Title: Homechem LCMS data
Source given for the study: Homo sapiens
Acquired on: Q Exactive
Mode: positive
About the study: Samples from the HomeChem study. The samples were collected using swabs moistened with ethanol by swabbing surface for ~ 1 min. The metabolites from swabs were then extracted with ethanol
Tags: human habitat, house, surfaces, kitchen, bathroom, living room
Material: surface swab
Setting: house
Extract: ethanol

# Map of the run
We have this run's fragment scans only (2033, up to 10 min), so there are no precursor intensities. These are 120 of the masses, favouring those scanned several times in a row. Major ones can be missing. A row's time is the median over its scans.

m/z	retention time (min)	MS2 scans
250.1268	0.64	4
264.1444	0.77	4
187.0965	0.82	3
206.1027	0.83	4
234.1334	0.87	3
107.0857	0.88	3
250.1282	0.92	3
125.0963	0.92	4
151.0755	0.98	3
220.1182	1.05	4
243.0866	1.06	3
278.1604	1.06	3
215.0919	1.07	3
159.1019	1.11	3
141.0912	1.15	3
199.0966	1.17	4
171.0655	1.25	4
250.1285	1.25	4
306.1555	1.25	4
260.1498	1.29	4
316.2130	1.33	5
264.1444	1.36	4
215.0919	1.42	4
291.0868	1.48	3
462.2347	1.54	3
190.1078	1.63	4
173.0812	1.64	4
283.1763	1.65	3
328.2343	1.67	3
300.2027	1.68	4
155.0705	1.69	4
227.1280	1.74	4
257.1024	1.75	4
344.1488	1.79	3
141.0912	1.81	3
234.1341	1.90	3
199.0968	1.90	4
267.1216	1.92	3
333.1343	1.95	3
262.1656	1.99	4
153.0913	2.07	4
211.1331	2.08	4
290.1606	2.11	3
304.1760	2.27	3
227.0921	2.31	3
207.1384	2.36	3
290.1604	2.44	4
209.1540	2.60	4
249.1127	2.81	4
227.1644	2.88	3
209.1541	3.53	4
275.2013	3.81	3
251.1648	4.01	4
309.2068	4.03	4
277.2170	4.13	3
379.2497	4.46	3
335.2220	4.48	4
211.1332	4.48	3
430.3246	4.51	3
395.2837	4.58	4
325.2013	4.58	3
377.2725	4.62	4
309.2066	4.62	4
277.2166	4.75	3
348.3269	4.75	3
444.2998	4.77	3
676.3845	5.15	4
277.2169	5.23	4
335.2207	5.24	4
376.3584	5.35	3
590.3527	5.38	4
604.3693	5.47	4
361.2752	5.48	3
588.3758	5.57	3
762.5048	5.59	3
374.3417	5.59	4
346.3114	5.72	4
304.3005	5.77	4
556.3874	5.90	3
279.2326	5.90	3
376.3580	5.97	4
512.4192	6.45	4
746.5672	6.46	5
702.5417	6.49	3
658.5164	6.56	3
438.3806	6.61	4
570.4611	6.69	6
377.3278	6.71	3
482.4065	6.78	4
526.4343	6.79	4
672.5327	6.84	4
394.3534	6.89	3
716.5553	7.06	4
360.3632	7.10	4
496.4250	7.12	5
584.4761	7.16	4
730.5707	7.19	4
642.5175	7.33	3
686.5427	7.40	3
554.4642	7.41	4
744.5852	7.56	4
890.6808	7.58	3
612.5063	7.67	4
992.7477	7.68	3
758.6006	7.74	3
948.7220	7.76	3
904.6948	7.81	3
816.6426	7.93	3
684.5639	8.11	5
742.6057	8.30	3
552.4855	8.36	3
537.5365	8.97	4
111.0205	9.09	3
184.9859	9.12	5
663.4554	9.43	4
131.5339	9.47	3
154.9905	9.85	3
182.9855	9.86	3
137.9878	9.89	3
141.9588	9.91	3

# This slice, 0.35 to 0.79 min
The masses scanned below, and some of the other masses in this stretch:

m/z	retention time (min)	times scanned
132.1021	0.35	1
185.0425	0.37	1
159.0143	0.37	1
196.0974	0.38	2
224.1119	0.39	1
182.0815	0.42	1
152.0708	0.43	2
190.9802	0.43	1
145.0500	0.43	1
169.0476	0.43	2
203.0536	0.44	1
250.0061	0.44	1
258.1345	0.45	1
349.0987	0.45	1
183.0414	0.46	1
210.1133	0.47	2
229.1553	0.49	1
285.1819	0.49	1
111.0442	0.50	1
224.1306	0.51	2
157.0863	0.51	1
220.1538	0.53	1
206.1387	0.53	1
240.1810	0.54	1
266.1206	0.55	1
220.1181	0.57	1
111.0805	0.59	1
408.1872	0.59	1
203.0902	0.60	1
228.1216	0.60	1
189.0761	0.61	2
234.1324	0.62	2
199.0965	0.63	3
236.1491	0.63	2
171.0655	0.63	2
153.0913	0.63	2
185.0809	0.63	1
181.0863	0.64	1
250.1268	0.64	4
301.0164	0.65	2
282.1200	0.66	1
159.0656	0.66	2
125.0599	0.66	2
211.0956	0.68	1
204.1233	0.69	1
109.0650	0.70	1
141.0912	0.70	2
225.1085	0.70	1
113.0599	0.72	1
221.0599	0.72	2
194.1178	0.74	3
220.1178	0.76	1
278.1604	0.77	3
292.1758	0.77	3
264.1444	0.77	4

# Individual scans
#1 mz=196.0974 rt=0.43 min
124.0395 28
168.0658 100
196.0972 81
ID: Likely formula C10H14NO3 ([M]+, ion C10H14NO3+). Confidence 0.84.
Peaks:
  124.0395 C6H6NO2+
  168.0658 C8H10NO3+
  196.0972 precursor
Structure candidates for C10H14NO3 [M]+, most likely first:
  CCOC(=O)c1ccc[n+](CCO)c1 (in silico) 0.17
  CCOC(=O)c1cc[n+](CCO)cc1 (in silico) 0.04
  none of these 0.79

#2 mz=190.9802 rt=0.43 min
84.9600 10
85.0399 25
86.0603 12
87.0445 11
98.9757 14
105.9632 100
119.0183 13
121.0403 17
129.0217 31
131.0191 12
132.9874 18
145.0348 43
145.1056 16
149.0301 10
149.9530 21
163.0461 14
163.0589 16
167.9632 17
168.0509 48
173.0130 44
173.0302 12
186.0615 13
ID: Formula: undetermined. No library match.

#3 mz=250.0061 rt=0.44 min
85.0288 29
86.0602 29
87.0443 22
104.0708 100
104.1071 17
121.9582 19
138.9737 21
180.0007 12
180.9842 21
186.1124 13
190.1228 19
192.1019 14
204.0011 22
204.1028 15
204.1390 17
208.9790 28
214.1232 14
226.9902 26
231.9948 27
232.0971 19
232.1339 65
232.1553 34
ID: Losses from the precursor: H2O to 231.9948, CH2O2 to 204.0011. Formula: undetermined. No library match.

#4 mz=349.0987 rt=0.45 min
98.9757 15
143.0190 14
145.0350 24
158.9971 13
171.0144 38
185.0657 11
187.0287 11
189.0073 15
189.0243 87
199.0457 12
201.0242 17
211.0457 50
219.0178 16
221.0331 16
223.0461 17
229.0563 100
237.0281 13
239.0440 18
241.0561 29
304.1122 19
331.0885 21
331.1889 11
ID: Losses from the precursor: H2O to 331.0885. Candidate ion formulas, none certain: C11H17N4O9+ 0.08. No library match.

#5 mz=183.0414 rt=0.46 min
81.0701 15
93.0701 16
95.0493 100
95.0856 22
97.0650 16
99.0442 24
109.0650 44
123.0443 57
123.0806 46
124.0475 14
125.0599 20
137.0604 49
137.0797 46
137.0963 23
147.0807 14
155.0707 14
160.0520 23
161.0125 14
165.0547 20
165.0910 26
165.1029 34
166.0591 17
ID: Small ions: 99.0442 C5H7O2+, 95.0493 C6H7O+. Formula: undetermined. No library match.

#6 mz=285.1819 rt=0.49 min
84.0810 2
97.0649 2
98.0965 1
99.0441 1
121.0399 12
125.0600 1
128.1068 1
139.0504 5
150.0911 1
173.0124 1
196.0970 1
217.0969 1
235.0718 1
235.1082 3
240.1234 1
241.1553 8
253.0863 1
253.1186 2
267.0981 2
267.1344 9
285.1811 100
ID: Small ions: 139.0504 C6H7N2O2+, 128.1068 C7H14NO+, 97.0649 C6H9O+, 84.0810 C5H10N+. Formula: undetermined. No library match.

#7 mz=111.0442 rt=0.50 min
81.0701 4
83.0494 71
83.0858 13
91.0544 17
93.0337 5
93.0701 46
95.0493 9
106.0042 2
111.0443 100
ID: Likely formula C6H6O2 ([M+H]+, ion C6H7O2+).

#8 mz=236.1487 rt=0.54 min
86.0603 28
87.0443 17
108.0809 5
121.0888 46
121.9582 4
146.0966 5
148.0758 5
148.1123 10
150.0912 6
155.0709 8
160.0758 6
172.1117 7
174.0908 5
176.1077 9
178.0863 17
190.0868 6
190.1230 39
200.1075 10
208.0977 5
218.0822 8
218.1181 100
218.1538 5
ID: Ion formula probably C10H22NO5+. A better scan would help confirm this.

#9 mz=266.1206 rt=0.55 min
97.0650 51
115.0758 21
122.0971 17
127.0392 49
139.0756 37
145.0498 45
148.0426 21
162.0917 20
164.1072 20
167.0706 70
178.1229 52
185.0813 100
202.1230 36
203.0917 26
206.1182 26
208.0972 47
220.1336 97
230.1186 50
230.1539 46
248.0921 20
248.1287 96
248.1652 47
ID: Small ions: 164.1072 C10H14NO+, 122.0971 C8H12N+, 115.0758 C6H11O2+, 97.0650 C6H9O+. Formula: undetermined. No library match.

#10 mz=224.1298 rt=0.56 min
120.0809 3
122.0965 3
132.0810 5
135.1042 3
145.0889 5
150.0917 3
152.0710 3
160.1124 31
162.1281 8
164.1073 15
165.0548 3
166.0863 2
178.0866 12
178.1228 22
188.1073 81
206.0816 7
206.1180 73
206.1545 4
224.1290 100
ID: Small ions: 164.1073 C10H14NO+, 162.1281 C11H16N+, 160.1124 C11H14N+, 132.0810 C9H10N+. Formula: undetermined. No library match.

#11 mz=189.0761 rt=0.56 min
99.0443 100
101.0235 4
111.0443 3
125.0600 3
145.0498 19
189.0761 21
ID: Ion formula probably C8H13O5+. Confidence 0.76.
Peaks:
  99.0443 C5H7O2+
  101.0235 C4H5O3+
  145.0498 C6H9O4+
  189.0761 precursor

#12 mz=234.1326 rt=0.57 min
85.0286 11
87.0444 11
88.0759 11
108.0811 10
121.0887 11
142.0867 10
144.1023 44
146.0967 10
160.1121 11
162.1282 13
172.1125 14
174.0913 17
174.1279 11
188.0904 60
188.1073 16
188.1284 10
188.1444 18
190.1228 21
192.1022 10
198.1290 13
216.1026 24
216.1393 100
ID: Losses from the precursor: C2H6O to 188.0904. Small ions: 174.1279 C12H16N+, 172.1125 C12H14N+, 162.1282 C11H16N+, 160.1121 C11H14N+, 146.0967 C10H12N+, 144.1023 C7H14NO2+, 142.0867 C7H12NO2+, 108.0811 C7H10N+, 88.0759 C4H10NO+, 87.0444 C4H7O2+, 85.0286 C4H5O2+. Formula: undetermined. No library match.

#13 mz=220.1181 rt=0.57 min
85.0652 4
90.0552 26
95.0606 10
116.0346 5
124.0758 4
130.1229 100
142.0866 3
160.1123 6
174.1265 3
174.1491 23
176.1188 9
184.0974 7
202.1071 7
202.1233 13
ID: Likely pantothenic acid, CC(C)(CO)C(O)C(=O)NCCC(=O)O or a close isomer (C9H17NO5, [M+H]+). Confidence 0.77.
Peaks:
  90.0552 C3H8NO2+
  116.0346 C4H6NO3+
  124.0758 C7H10NO+
  130.1229 C7H16NO+
  184.0974 C9H14NO3+
  202.1071 C9H16NO4+
Structure candidates for C9H17NO5 [M+H]+, most likely first:
  pantothenic acid, CC(C)(CO)C(O)C(=O)NCCC(=O)O 0.48
  none of these 0.52

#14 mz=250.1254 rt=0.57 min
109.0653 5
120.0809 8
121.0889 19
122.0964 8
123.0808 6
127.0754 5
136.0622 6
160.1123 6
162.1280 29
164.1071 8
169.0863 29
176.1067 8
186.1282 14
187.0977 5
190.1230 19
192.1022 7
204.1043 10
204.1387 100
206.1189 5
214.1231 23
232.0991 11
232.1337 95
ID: Small ions: 164.1071 C10H14NO+, 162.1280 C11H16N+, 160.1123 C11H14N+, 122.0964 C8H12N+, 120.0809 C8H10N+, 109.0653 C7H9O+. Formula: undetermined. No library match.

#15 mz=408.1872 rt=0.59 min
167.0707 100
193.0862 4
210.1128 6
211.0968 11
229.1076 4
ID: Tentatively COc1cc(CC(O)CO)cc(OC)c1OC1OC(CO)C(O)C(O)C1O or a related isomer (C17H26O10, [M+NH4]+). Confidence 0.51.
Peaks:
  167.0707 C9H11O3+
  193.0862 C11H13O3+
  210.1128 C11H16NO3+
  211.0968 C11H15O4+
  229.1076 C11H17O5+

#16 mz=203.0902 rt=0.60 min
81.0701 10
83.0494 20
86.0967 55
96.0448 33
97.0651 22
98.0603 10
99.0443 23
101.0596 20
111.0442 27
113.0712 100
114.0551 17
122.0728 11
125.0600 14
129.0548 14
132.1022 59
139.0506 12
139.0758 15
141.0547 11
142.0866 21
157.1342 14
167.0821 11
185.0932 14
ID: Small ions: 142.0866 C7H12NO2+, 141.0547 C7H9O3+, 139.0758 C8H11O2+, 129.0548 C6H9O3+, 125.0600 C7H9O2+, 113.0712 C5H9N2O+, 111.0442 C6H7O2+, 101.0596 C5H9O2+, 99.0443 C5H7O2+, 98.0603 C5H8NO+, 97.0651 C6H9O+, 96.0448 C5H6NO+, 83.0494 C5H7O+, 81.0701 C6H9+. Formula: undetermined. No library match.

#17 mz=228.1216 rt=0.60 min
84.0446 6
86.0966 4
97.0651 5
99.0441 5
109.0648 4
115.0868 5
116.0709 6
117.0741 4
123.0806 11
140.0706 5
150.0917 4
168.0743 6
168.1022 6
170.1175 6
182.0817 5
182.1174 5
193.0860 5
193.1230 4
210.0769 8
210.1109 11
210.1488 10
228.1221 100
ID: Losses from the precursor: H2O to 210.1109. Small ions: 170.1175 C9H16NO2+, 150.0917 C9H12NO+, 140.0706 C7H10NO2+, 116.0709 C5H10NO2+, 109.0648 C7H9O+, 99.0441 C5H7O2+, 97.0651 C6H9O+, 86.0966 C5H12N+, 84.0446 C4H6NO+. Formula: undetermined. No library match.

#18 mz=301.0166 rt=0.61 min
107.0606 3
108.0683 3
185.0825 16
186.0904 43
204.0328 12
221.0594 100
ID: Losses from the precursor: SO3 to 221.0594. Candidate ion formulas, none certain: C10H10ClN4O3S+ 0.19. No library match.

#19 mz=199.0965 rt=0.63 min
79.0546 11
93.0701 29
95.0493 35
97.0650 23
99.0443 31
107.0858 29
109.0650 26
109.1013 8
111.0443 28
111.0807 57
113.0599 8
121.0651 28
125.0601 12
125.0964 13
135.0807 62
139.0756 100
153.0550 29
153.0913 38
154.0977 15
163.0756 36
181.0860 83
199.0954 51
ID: The ion is C10H15O4+. Confidence 1.00.
Peaks:
  79.0546 C6H7+
  93.0701 C7H9+
  95.0493 C6H7O+
  97.0650 C6H9O+
  99.0443 C5H7O2+
  107.0858 C8H11+
  109.0650 C7H9O+
  109.1013 C8H13+
  111.0443 C6H7O2+
  111.0807 C7H11O+
  113.0599 C6H9O2+
  121.0651 C8H9O+
  125.0601 C7H9O2+
  125.0964 C8H13O+
  135.0807 C9H11O+
  139.0756 C8H11O2+
  153.0550 C8H9O3+
  153.0913 C9H13O2+
  163.0756 C10H11O2+
  181.0860 C10H13O3+
  199.0954 precursor

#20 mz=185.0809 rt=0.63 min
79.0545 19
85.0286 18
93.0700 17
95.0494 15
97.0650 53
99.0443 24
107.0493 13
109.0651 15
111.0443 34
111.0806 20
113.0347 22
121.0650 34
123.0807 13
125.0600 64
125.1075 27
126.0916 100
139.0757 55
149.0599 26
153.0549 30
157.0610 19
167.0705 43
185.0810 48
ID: Likely formula C9H12O4 ([M+H]+, ion C9H13O4+). Confidence 0.74.
Peaks:
  79.0545 C6H7+
  85.0286 C4H5O2+
  93.0700 C7H9+
  95.0494 C6H7O+
  97.0650 C6H9O+
  99.0443 C5H7O2+
  107.0493 C7H7O+
  109.0651 C7H9O+
  111.0443 C6H7O2+
  111.0806 C7H11O+
  121.0650 C8H9O+
  125.0600 C7H9O2+
  139.0757 C8H11O2+
  149.0599 C9H9O2+
  153.0549 C8H9O3+
  167.0705 C9H11O3+
  185.0810 precursor

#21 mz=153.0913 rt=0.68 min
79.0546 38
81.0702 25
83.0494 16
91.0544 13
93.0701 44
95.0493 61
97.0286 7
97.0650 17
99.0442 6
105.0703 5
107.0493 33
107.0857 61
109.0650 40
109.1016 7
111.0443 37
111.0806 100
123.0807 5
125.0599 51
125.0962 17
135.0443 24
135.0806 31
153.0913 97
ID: The ion is C9H13O2+. Confidence 1.00.
Peaks:
  79.0546 C6H7+
  81.0702 C6H9+
  83.0494 C5H7O+
  91.0544 C7H7+
  93.0701 C7H9+
  95.0493 C6H7O+
  97.0286 C5H5O2+
  97.0650 C6H9O+
  99.0442 C5H7O2+
  105.0703 C8H9+
  107.0493 C7H7O+
  107.0857 C8H11+
  109.0650 C7H9O+
  109.1016 C8H13+
  111.0443 C6H7O2+
  111.0806 C7H11O+
  125.0599 C7H9O2+
  125.0962 C8H13O+
  135.0806 C9H11O+
  153.0913 precursor

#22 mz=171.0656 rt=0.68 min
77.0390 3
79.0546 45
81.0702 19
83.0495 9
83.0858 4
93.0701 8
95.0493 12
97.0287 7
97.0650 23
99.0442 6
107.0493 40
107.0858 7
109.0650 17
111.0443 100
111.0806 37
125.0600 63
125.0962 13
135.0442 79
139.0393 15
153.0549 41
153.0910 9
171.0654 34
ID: The ion is C8H11O4+. Confidence 1.00.
Peaks:
  79.0546 C6H7+
  81.0702 C6H9+
  83.0495 C5H7O+
  93.0701 C7H9+
  95.0493 C6H7O+
  97.0287 C5H5O2+
  97.0650 C6H9O+
  99.0442 C5H7O2+
  107.0493 C7H7O+
  109.0650 C7H9O+
  111.0443 C6H7O2+
  125.0600 C7H9O2+
  135.0442 C8H7O2+
  139.0393 C7H7O3+
  153.0549 C8H9O3+
  171.0654 precursor

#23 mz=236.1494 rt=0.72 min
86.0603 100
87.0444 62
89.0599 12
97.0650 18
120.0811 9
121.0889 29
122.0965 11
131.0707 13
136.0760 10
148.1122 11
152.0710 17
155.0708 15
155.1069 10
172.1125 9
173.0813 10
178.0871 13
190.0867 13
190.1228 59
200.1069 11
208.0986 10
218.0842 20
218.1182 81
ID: Likely formula C10H21NO5 ([M+H]+, ion C10H22NO5+). A better scan would help confirm this. Confidence 0.90.
Peaks:
  86.0603 C4H8NO+
  87.0444 C4H7O2+
  89.0599 C4H9O2+
  97.0650 C6H9O+
  120.0811 C8H10N+
  122.0965 C8H12N+
  131.0707 C6H11O3+
  136.0760 C8H10NO+
  152.0710 C8H10NO2+
  155.0708 C8H11O3+
  155.1069 C9H15O2+
  173.0813 C8H13O4+
Structure candidates for C10H21NO5 [M+H]+, most likely first:
  2-[2-(2-hydroxyethoxy)ethoxy]ethyl 4-aminobutanoate, NCCCC(=O)OCCOCCOCCO 0.44
  4-[2-[2-(2-hydroxyethoxy)ethoxy]ethoxy]butanamide, NC(=O)CCCOCCOCCOCCO 0.03
  none of these 0.53

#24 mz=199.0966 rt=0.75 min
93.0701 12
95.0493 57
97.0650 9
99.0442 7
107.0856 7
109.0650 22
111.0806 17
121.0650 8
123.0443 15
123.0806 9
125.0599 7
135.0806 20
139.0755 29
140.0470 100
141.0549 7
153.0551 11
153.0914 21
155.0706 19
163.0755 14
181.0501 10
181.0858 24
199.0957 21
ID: The ion is C10H15O4+. A better scan would help confirm this. Confidence 0.95.
Peaks:
  93.0701 C7H9+
  95.0493 C6H7O+
  97.0650 C6H9O+
  99.0442 C5H7O2+
  107.0856 C8H11+
  109.0650 C7H9O+
  111.0806 C7H11O+
  121.0650 C8H9O+
  123.0443 C7H7O2+
  125.0599 C7H9O2+
  135.0806 C9H11O+
  139.0755 C8H11O2+
  140.0470 C7H8O3+•
  141.0549 C7H9O3+
  153.0551 C8H9O3+
  153.0914 C9H13O2+
  155.0706 C8H11O3+
  163.0755 C10H11O2+
  181.0858 C10H13O3+
  199.0957 precursor

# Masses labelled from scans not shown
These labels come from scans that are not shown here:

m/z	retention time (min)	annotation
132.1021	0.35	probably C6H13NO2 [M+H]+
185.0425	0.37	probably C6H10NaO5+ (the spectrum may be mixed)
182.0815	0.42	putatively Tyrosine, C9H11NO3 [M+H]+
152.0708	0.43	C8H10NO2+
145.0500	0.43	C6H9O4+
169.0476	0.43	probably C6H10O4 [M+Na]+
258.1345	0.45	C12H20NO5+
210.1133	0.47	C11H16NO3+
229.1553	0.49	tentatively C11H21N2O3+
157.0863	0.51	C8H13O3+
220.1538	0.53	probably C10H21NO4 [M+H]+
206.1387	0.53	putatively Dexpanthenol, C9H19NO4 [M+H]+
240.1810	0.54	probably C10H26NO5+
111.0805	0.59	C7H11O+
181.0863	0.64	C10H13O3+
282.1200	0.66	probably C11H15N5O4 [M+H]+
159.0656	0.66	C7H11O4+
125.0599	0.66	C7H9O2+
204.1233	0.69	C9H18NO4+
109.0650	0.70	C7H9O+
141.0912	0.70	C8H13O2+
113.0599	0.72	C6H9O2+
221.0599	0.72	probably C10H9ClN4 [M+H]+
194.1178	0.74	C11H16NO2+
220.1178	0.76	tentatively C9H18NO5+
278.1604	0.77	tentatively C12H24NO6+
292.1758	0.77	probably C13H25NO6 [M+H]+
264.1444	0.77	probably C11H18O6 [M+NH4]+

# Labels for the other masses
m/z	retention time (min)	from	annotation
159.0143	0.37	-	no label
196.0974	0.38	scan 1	probably C10H14NO3 [M]+
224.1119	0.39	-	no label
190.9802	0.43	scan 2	no label
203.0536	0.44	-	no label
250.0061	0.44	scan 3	no label
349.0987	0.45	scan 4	no label
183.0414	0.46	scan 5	no label
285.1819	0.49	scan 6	no label
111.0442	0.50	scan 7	probably C6H6O2 [M+H]+
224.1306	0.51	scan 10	no label
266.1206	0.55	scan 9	no label
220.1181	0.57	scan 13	likely pantothenic acid or an isomer, C9H17NO5 [M+H]+
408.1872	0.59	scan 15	tentatively COc1cc(CC(O)CO)cc(OC)c1OC1OC(CO)C(O)C(O)C1O or an isomer, C17H26O10 [M+NH4]+
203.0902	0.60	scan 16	no label
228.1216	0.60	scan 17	no label
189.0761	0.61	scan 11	tentatively C8H13O5+
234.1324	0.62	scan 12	no label
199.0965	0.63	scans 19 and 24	C10H15O4+
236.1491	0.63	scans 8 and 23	probably C10H21NO5 [M+H]+
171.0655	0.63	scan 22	C8H11O4+
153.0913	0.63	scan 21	C9H13O2+
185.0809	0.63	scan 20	probably C9H12O4 [M+H]+
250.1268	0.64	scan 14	no label
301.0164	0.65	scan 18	no label
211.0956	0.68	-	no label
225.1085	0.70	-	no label